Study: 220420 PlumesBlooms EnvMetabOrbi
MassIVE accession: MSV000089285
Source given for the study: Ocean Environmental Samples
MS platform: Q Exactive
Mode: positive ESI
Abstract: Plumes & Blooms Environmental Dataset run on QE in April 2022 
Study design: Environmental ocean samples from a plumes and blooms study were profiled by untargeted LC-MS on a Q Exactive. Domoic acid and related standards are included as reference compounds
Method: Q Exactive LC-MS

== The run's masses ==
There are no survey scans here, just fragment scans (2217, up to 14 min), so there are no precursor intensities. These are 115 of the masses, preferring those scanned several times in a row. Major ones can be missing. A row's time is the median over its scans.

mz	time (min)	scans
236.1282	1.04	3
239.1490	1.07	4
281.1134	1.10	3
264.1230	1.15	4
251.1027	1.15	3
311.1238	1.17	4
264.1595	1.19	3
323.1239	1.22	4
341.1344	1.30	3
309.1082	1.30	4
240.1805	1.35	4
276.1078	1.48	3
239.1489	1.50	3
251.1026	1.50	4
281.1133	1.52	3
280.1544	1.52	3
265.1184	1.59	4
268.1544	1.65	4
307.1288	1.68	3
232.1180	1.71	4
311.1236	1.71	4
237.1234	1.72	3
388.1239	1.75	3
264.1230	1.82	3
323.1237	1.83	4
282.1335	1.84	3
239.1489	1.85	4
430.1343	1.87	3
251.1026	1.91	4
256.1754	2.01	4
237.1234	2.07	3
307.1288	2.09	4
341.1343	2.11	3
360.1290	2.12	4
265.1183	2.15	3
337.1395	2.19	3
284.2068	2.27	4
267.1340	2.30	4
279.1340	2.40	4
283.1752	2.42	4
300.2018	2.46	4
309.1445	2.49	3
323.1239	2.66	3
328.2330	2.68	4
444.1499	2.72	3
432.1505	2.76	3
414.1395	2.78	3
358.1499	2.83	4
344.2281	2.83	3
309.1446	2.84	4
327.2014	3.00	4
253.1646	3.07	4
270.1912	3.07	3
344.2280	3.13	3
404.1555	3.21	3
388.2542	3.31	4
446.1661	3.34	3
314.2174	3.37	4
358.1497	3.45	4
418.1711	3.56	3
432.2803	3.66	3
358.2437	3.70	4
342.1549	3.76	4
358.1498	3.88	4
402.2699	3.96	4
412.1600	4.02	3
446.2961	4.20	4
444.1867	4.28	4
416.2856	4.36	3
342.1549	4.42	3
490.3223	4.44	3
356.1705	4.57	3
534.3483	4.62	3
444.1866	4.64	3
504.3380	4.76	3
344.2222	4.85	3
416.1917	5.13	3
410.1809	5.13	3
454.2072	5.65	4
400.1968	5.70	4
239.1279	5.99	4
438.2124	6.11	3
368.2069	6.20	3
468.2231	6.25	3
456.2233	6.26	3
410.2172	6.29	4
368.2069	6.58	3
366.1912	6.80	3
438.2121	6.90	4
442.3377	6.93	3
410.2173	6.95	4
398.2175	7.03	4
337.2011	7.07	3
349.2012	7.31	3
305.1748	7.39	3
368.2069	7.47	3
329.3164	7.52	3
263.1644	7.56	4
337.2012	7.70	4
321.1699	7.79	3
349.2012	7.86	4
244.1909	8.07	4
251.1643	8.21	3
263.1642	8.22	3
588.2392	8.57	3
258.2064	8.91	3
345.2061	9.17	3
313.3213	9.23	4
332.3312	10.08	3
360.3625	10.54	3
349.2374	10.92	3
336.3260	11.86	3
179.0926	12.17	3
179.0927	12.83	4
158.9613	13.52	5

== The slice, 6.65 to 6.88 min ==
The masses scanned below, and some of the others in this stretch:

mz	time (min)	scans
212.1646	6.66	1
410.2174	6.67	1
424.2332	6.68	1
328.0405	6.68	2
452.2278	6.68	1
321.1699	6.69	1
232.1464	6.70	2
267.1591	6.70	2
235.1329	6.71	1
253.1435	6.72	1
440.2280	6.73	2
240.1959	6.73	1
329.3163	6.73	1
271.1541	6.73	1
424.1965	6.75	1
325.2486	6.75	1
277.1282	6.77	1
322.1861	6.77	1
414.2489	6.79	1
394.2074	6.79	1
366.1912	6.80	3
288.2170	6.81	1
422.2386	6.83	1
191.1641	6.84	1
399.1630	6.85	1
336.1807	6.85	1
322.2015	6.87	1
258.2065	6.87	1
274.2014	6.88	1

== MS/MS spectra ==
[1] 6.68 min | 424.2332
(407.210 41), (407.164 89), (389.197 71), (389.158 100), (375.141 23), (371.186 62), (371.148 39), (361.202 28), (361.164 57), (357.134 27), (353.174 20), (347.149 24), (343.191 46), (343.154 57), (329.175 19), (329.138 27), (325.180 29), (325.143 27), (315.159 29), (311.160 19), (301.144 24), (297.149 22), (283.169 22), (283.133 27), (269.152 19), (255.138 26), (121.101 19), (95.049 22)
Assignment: Ion C22H34NO7+, likely [M+NH4]+ of C22H30O7; structure open.
Peak assignments:
389.197 C22H29O6+ (loss of H2O + NH3)
371.186 C22H27O5+ (loss of 2 H2O + NH3)
361.202 C21H29O5+ (loss of CH5NO2)
361.164 C20H25O6+
353.174 C22H25O4+
347.149 C19H23O6+
343.191 C21H27O4+
343.154 C20H23O5+
329.175 C20H25O4+
329.138 C19H21O5+
325.180 C21H25O3+
325.143 C20H21O4+
315.159 C19H23O4+
297.149 C19H21O3+
283.169 C19H23O2+
121.101 C9H13+
95.049 C6H7O+

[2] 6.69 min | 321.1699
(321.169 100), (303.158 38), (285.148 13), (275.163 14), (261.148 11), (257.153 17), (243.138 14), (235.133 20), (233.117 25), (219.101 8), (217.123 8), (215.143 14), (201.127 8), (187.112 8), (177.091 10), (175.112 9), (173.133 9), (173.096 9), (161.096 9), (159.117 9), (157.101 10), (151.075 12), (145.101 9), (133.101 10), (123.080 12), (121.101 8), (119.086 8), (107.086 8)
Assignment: Ion formula C18H25O5+; adduct and structure open.
Peak assignments:
321.169 precursor
285.148 C18H21O3+ (loss of 2 H2O)
275.163 C17H23O3+ (loss of CH2O2)
261.148 C16H21O3+ (loss of C2H4O2)
257.153 C17H21O2+ (loss of CH2O2 + H2O)
243.138 C16H19O2+ (loss of C2H6O3)
235.133 C14H19O3+ (loss of C4H6O2)
233.117 C14H17O3+ (loss of C4H8O2)
219.101 C13H15O3+
217.123 C14H17O2+
215.143 C15H19O+
201.127 C14H17O+
187.112 C13H15O+
177.091 C11H13O2+
175.112 C12H15O+
173.133 C13H17+
173.096 C12H13O+
161.096 C11H13O+
159.117 C12H15+
157.101 C12H13+
151.075 C9H11O2+
145.101 C11H13+
133.101 C10H13+
123.080 C8H11O+
121.101 C9H13+
119.086 C9H11+
107.086 C8H11+

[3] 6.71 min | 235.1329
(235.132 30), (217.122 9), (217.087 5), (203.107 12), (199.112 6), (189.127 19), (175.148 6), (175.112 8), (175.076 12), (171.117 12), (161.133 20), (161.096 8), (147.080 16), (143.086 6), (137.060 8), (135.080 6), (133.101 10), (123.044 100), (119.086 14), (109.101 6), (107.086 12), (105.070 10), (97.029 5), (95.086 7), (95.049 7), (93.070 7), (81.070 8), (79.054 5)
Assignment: Ion formula C14H19O3+; adduct and structure open.
Peak assignments:
235.132 precursor
217.122 C14H17O2+ (loss of H2O)
203.107 C13H15O2+ (loss of CH4O)
199.112 C14H15O+ (loss of 2 H2O)
189.127 C13H17O+ (loss of CH2O2)
175.112 C12H15O+ (loss of C2H4O2)
175.076 C11H11O2+ (loss of C3H8O)
171.117 C13H15+ (loss of CH2O2 + H2O)
161.133 C12H17+ (loss of C2H2O3)
161.096 C11H13O+ (loss of C3H6O2)
147.080 C10H11O+ (loss of C4H8O2)
143.086 C11H11+ (loss of C3H8O3)
137.060 C8H9O2+ (loss of C6H10O)
135.080 C9H11O+
133.101 C10H13+
123.044 C7H7O2+
119.086 C9H11+
109.101 C8H13+
107.086 C8H11+
105.070 C8H9+
97.029 C5H5O2+
95.086 C7H11+
95.049 C6H7O+
93.070 C7H9+
81.070 C6H9+
79.054 C6H7+

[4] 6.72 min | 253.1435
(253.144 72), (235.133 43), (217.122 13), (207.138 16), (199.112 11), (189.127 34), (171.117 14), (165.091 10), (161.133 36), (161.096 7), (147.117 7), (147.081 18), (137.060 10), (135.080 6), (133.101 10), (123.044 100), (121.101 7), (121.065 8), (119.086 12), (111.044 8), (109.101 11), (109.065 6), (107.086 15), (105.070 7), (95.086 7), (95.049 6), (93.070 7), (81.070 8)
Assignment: Ion formula C14H21O4+; adduct and structure open.
Peak assignments:
253.144 precursor
235.133 C14H19O3+ (loss of H2O)
217.122 C14H17O2+ (loss of 2 H2O)
207.138 C13H19O2+ (loss of CH2O2)
199.112 C14H15O+ (loss of 3 H2O)
189.127 C13H17O+ (loss of CH2O2 + H2O)
171.117 C13H15+
165.091 C10H13O2+ (loss of C4H8O2)
161.133 C12H17+ (loss of C2H4O4)
161.096 C11H13O+ (loss of C3H8O3)
147.117 C11H15+
147.081 C10H11O+
137.060 C8H9O2+
135.080 C9H11O+
133.101 C10H13+
123.044 C7H7O2+
121.101 C9H13+
121.065 C8H9O+
119.086 C9H11+
111.044 C6H7O2+
109.101 C8H13+
109.065 C7H9O+
107.086 C8H11+
105.070 C8H9+
95.086 C7H11+
95.049 C6H7O+
93.070 C7H9+
81.070 C6H9+

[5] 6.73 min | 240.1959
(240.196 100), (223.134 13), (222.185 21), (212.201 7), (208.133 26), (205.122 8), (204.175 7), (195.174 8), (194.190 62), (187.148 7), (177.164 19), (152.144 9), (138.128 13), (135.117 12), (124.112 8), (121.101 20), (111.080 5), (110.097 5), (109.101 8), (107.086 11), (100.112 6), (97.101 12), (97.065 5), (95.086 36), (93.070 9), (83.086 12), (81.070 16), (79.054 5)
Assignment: Ion formula C14H26NO2+; adduct and structure open.
Possible structures (probability):
14-amino-14-oxotetradecanoic acid, NC(=O)CCCCCCCCCCCCC(=O)O as [M+H-H2O]+ (in silico) 12%
azacyclopentadecane-2,15-dione, O=C1CCCCCCCCCCCCC(=O)N1 as [M+H]+ 6%
13-cyanotridecanoic acid, N#CCCCCCCCCCCCCC(=O)O as [M+H]+ 4%
other 78%
Peak assignments:
240.196 precursor
222.185 C14H24NO+ (loss of H2O)
212.201 C13H26NO+ (loss of CO)
204.175 C14H22N+ (loss of 2 H2O)
195.174 C13H23O+ (loss of CH3NO)
194.190 C13H24N+ (loss of CH2O2)
187.148 C14H19+ (loss of 2 H2O + NH3)
177.164 C13H21+ (loss of CH5NO2)
152.144 C10H18N+ (loss of C4H8O2)
138.128 C9H16N+
135.117 C10H15+
124.112 C8H14N+
121.101 C9H13+
111.080 C7H11O+
110.097 C7H12N+
109.101 C8H13+
107.086 C8H11+
100.112 C6H14N+
97.101 C7H13+
97.065 C6H9O+
95.086 C7H11+
93.070 C7H9+
83.086 C6H11+
81.070 C6H9+
79.054 C6H7+

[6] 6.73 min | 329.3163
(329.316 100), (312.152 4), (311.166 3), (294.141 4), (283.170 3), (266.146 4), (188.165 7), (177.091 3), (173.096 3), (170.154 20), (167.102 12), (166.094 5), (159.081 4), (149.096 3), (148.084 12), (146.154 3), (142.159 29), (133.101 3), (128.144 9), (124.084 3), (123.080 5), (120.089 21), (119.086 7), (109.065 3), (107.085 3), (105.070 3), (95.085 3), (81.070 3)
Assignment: Ion C19H41N2O2+, likely [M+H]+ of C19H40N2O2; structure open. This scan alone may not settle the call.
Peak assignments:
329.316 precursor
188.165 C10H22NO2+
170.154 C10H20NO+
149.096 C10H13O+
146.154 C8H20NO+
142.159 C9H20N+
133.101 C10H13+
128.144 C8H18N+
123.080 C8H11O+
119.086 C9H11+
109.065 C7H9O+
107.085 C8H11+
105.070 C8H9+
95.085 C7H11+
81.070 C6H9+

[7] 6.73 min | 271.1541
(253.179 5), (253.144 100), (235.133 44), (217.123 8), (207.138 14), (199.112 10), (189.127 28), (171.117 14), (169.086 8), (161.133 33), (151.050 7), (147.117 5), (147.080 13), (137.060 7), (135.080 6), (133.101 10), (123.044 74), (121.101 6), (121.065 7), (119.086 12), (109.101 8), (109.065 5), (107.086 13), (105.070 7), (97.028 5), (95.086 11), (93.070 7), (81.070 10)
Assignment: Ion formula C14H23O5+; adduct and structure open.
Peak assignments:
253.144 C14H21O4+ (loss of H2O)
235.133 C14H19O3+ (loss of 2 H2O)
217.123 C14H17O2+ (loss of 3 H2O)
207.138 C13H19O2+ (loss of CH2O2 + H2O)
199.112 C14H15O+
189.127 C13H17O+
171.117 C13H15+
169.086 C9H13O3+
161.133 C12H17+
147.117 C11H15+
147.080 C10H11O+
137.060 C8H9O2+
135.080 C9H11O+
133.101 C10H13+
123.044 C7H7O2+
121.101 C9H13+
121.065 C8H9O+
119.086 C9H11+
109.101 C8H13+
109.065 C7H9O+
107.086 C8H11+
105.070 C8H9+
97.028 C5H5O2+
95.086 C7H11+
93.070 C7H9+
81.070 C6H9+

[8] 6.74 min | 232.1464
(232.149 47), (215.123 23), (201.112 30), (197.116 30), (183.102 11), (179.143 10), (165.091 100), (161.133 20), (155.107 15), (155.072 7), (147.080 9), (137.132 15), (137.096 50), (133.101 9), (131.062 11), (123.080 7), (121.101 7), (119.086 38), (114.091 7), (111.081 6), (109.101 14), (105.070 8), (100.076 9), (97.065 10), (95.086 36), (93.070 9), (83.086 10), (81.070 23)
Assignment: Low-mass fragments fit 165.091 C10H13O2+, 161.133 C12H17+, 137.132 C10H17+, 137.096 C9H13O+, 133.101 C10H13+, 121.101 C9H13+, 119.086 C9H11+, 114.091 C6H12NO+, 111.081 C7H11O+, 109.101 C8H13+, 105.070 C8H9+, 100.076 C5H10NO+, 97.065 C6H9O+, 95.086 C7H11+, 93.070 C7H9+, 83.086 C6H11+, 81.070 C6H9+. No formula scored well. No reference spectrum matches.

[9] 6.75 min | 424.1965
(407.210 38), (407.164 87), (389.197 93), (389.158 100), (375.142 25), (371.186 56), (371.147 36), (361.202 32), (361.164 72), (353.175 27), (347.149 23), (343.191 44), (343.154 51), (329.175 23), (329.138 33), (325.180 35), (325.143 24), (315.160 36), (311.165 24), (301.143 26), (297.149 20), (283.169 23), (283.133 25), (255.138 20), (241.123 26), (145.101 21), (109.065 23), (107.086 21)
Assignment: Ion C21H30NO8+, likely [M+NH4]+ of C21H26O8; structure open.
Peak assignments:
361.164 C20H25O6+ (loss of CH5NO2)
347.149 C19H23O6+ (loss of C2H7NO2)
343.154 C20H23O5+
329.175 C20H25O4+ (loss of CH5NO4)
329.138 C19H21O5+
325.143 C20H21O4+
315.160 C19H23O4+
311.165 C20H23O3+
301.143 C18H21O4+
297.149 C19H21O3+
283.169 C19H23O2+
283.133 C18H19O3+
255.138 C17H19O2+
241.123 C16H17O2+
145.101 C11H13+
109.065 C7H9O+
107.086 C8H11+

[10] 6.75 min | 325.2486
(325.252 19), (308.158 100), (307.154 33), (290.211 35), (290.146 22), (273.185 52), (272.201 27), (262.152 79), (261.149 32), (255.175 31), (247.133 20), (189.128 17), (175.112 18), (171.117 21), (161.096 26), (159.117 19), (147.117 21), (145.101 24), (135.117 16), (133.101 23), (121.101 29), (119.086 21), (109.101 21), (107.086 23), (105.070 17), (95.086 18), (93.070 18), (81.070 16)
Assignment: Ion formula probably C18H33N2O3+. The call may need more than this one scan. Much of the strong signal is not assigned to this ion.

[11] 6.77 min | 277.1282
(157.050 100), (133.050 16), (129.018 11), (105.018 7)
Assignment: [M+H]+ of Triethyl citrate (C12H20O7); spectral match. O(CC)C(=O)CC(O)(CC(=O)OCC)C(=O)OCC Stereochemistry is not determined.
Peak assignments:
157.050 C7H9O4+
133.050 C5H9O4+
129.018 C5H5O4+
105.018 C3H5O4+

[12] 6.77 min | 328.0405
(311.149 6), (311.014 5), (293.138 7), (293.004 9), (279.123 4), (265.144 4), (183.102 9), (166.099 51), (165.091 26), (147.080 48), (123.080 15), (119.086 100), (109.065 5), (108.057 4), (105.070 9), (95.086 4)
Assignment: Low-mass fragments fit 123.080 C8H11O+, 119.086 C9H11+, 109.065 C7H9O+, 105.070 C8H9+. Ranked ion formulas (unconfirmed): C14H15ClNO4S+, score 0.40. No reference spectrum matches.

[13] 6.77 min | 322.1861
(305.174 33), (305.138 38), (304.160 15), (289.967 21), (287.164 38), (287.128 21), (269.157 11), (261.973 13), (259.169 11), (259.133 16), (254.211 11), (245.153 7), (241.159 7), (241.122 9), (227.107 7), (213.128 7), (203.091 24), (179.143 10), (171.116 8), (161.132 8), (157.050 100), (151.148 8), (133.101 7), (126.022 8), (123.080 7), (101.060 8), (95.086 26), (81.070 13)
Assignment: Ion formula probably C14H28NO7+.

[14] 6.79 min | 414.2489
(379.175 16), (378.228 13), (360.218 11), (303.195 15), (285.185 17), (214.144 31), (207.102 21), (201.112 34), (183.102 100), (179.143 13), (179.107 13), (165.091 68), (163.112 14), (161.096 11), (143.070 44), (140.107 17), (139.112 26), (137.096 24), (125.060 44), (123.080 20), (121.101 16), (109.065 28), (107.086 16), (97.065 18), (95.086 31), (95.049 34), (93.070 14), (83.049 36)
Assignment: Ion C21H36NO7+, likely [M+H]+ of C21H35NO7; structure open.
Peak assignments:
378.228 C21H32NO5+ (loss of 2 H2O)
360.218 C21H30NO4+ (loss of 3 H2O)
303.195 C19H27O3+
285.185 C19H25O2+
214.144 C11H20NO3+
207.102 C12H15O3+
201.112 C10H17O4+
183.102 C10H15O3+
179.143 C12H19O+
179.107 C11H15O2+
165.091 C10H13O2+
163.112 C11H15O+
161.096 C11H13O+
143.070 C7H11O3+
140.107 C8H14NO+
139.112 C9H15O+
137.096 C9H13O+
125.060 C7H9O2+
123.080 C8H11O+
121.101 C9H13+
109.065 C7H9O+
107.086 C8H11+
97.065 C6H9O+
95.086 C7H11+
95.049 C6H7O+
93.070 C7H9+
83.049 C5H7O+

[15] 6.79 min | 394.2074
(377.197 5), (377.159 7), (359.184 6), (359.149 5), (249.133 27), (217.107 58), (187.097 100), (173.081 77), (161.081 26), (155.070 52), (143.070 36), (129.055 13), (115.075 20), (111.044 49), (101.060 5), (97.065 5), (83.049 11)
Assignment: Ion C17H32NO9+, likely [M+NH4]+ of C17H28O9; structure open. Class: Carboxylic acids and derivatives.
Possible structures for C17H28O9 [M+NH4]+ (probability):
COC(=O)CCCCC(=O)OCCOCCOC(=O)CCCCC(=O)O (in silico) 14%
other 86%
Peak assignments:
249.133 C11H21O6+
217.107 C10H17O5+
187.097 C9H15O4+
173.081 C8H13O4+
161.081 C7H13O4+
155.070 C8H11O3+
143.070 C7H11O3+
129.055 C6H9O3+
115.075 C6H11O2+
111.044 C6H7O2+
101.060 C5H9O2+
97.065 C6H9O+
83.049 C5H7O+

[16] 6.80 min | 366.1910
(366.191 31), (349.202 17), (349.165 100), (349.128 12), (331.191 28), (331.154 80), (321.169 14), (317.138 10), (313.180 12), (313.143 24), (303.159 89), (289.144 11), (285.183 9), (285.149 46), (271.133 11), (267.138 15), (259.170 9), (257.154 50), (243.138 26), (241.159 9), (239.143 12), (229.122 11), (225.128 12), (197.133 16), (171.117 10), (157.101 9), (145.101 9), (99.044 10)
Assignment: Ion C19H28NO6+, likely [M+NH4]+ of C19H24O6; structure open.
Peak assignments:
366.191 precursor
349.165 C19H25O6+ (loss of NH3)
331.154 C19H23O5+ (loss of H2O + NH3)
317.138 C18H21O5+
313.143 C19H21O4+ (loss of 2 H2O + NH3)
303.159 C18H23O4+ (loss of CH5NO2)
289.144 C17H21O4+ (loss of C2H7NO2)
285.149 C18H21O3+
271.133 C17H19O3+
267.138 C18H19O2+
259.170 C17H23O2+
257.154 C17H21O2+
243.138 C16H19O2+
241.159 C17H21O+
239.143 C17H19O+
229.122 C15H17O2+
225.128 C16H17O+
197.133 C15H17+
171.117 C13H15+
157.101 C12H13+
145.101 C11H13+
99.044 C5H7O2+

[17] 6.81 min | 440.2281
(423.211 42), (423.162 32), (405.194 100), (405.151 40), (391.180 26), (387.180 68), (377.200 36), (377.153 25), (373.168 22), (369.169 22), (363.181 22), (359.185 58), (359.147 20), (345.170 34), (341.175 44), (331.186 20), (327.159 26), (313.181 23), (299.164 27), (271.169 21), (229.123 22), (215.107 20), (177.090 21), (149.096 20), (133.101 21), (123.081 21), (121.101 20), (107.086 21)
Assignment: Ion C22H34NO8+, likely [M+NH4]+ of C22H30O8; structure open.
Peak assignments:
387.180 C22H27O6+ (loss of 2 H2O + NH3)
363.181 C20H27O6+ (loss of C2H7NO2)
359.185 C21H27O5+
345.170 C20H25O5+
341.175 C21H25O4+
327.159 C20H23O4+
313.181 C20H25O3+
299.164 C19H23O3+
271.169 C18H23O2+
229.123 C15H17O2+
215.107 C14H15O2+
177.090 C11H13O2+
149.096 C10H13O+
133.101 C10H13+
123.081 C8H11O+
121.101 C9H13+
107.086 C8H11+

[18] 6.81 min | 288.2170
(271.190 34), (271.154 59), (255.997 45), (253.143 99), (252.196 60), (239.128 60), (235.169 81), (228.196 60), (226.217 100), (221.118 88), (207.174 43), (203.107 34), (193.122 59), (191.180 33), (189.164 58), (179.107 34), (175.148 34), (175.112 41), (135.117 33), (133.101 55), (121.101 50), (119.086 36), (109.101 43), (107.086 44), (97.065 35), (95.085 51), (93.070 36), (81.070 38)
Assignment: Ion formula C15H30NO4+; adduct and structure open.
Peak assignments:
271.190 C15H27O4+ (loss of NH3)
252.196 C15H26NO2+ (loss of 2 H2O)
235.169 C15H23O2+ (loss of 2 H2O + NH3)
228.196 C13H26NO2+ (loss of C2H4O2)
226.217 C14H28NO+ (loss of CH2O3)
207.174 C14H23O+
193.122 C12H17O2+
191.180 C14H23+
189.164 C14H21+
175.148 C13H19+
175.112 C12H15O+
135.117 C10H15+
133.101 C10H13+
121.101 C9H13+
119.086 C9H11+
109.101 C8H13+
107.086 C8H11+
97.065 C6H9O+
95.085 C7H11+
93.070 C7H9+
81.070 C6H9+

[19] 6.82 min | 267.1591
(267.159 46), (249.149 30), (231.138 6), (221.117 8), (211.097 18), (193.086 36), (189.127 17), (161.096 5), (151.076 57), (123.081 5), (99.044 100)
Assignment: Ion formula C15H23O4+; adduct and structure open.
Peak assignments:
267.159 precursor
249.149 C15H21O3+ (loss of H2O)
231.138 C15H19O2+ (loss of 2 H2O)
221.117 C13H17O3+ (loss of C2H6O)
211.097 C11H15O4+ (loss of C4H8)
193.086 C11H13O3+ (loss of C4H10O)
189.127 C13H17O+ (loss of C2H6O3)
161.096 C11H13O+
151.076 C9H11O2+
123.081 C8H11O+
99.044 C5H7O2+

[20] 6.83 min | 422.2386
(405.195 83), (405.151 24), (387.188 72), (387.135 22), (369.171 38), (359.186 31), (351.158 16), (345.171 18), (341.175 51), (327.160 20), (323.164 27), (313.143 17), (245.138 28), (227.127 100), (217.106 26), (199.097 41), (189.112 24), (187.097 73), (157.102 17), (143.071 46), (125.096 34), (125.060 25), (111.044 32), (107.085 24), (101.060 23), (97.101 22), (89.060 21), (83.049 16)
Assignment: Ion C19H36NO9+, likely [M+NH4]+ of C19H32O9; structure open. This scan alone may not settle the call.
Peak assignments:
245.138 C12H21O5+
227.127 C12H19O4+
199.097 C10H15O4+
189.112 C9H17O4+
187.097 C9H15O4+
157.102 C12H13+
143.071 C7H11O3+
125.096 C8H13O+
125.060 C7H9O2+
111.044 C6H7O2+
107.085 C8H11+
101.060 C5H9O2+
97.101 C7H13+
89.060 C4H9O2+
83.049 C5H7O+

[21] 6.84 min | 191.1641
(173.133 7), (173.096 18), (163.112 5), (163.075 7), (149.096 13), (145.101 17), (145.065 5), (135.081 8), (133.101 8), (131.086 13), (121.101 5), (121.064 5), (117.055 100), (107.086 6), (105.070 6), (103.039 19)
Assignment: Ion formula probably C10H23O3+. The call may need more than this one scan. Much of the strong signal is not assigned to this ion.

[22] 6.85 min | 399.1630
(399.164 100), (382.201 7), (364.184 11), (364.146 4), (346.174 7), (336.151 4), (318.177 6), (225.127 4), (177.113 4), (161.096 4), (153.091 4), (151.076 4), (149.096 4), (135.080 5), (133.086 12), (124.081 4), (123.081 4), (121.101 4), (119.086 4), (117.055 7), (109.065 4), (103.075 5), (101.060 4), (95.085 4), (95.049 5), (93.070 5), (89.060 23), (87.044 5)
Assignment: Comes out with scan 15, and the two masses fit one molecule, C17H28O9, as [M+NH4]+ there and [M+Na]+ here. That would make the ion C17H28NaO9+.
Peak assignments:
399.164 precursor
225.127 C16H17O+
177.113 C8H17O4+
161.096 C11H13O+
153.091 C9H13O2+
151.076 C9H11O2+
149.096 C10H13O+
135.080 C9H11O+
133.086 C6H13O3+
123.081 C8H11O+
121.101 C9H13+
119.086 C9H11+
117.055 C5H9O3+
109.065 C7H9O+
103.075 C5H11O2+
101.060 C5H9O2+
95.085 C7H11+
95.049 C6H7O+
93.070 C7H9+
89.060 C4H9O2+
87.044 C4H7O2+

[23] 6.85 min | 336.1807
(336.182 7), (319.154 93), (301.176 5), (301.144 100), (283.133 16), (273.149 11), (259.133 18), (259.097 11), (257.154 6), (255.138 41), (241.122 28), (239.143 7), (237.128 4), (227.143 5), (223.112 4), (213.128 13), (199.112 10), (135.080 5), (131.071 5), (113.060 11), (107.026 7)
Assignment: Ion C18H26NO5+, likely [M+NH4]+ of C18H22O5; structure open.
Peak assignments:
336.182 precursor
319.154 C18H23O5+ (loss of NH3)
301.144 C18H21O4+ (loss of H2O + NH3)
283.133 C18H19O3+ (loss of 2 H2O + NH3)
273.149 C17H21O3+ (loss of CH5NO2)
259.133 C16H19O3+ (loss of C2H7NO2)
259.097 C15H15O4+
257.154 C17H21O2+ (loss of CH5NO3)
255.138 C17H19O2+
241.122 C16H17O2+
239.143 C17H19O+
237.128 C17H17O+
227.143 C16H19O+
223.112 C16H15O+
213.128 C15H17O+
199.112 C14H15O+
135.080 C9H11O+
131.071 C6H11O3+
113.060 C6H9O2+

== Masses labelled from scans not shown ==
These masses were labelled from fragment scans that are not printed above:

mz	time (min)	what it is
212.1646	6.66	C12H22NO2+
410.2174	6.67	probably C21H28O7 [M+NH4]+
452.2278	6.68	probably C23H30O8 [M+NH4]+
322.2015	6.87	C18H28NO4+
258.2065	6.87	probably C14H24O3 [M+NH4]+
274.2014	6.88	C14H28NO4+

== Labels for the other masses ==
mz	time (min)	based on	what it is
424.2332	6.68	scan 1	probably C22H30O7 [M+NH4]+
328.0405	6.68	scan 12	unassigned
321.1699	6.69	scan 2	C18H25O5+
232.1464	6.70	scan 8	unassigned
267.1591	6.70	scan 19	C15H23O4+
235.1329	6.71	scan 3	C14H19O3+
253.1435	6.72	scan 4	C14H21O4+
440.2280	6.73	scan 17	probably C22H30O8 [M+NH4]+
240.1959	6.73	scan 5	C14H26NO2+
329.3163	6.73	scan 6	probably C19H40N2O2 [M+H]+
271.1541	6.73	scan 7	C14H23O5+
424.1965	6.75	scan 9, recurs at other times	probably C21H26O8 [M+NH4]+ (perhaps background, or a peak's tail)
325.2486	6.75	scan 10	tentatively C18H33N2O3+ (the spectrum may be mixed)
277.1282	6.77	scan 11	putatively Triethyl citrate, C12H20O7 [M+H]+, usually a lab contaminant
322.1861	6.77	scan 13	tentatively C14H28NO7+
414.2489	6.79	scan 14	probably C21H35NO7 [M+H]+
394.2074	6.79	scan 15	probably C17H28O9 [M+NH4]+
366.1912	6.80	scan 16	probably C19H24O6 [M+NH4]+
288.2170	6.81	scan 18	C15H30NO4+
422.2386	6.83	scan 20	probably C19H32O9 [M+NH4]+
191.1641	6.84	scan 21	tentatively C10H23O3+ (the spectrum may be mixed)
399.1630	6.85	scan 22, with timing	probably [M+Na]+ of the molecule that gives 394.2074 (C17H28O9)
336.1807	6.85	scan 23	probably C18H22O5 [M+NH4]+

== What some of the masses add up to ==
- At 6.79 min, 2 masses probably come from one molecule, C17H28O9: 394.2074 [M+NH4]+ and 399.1630 [M+Na]+.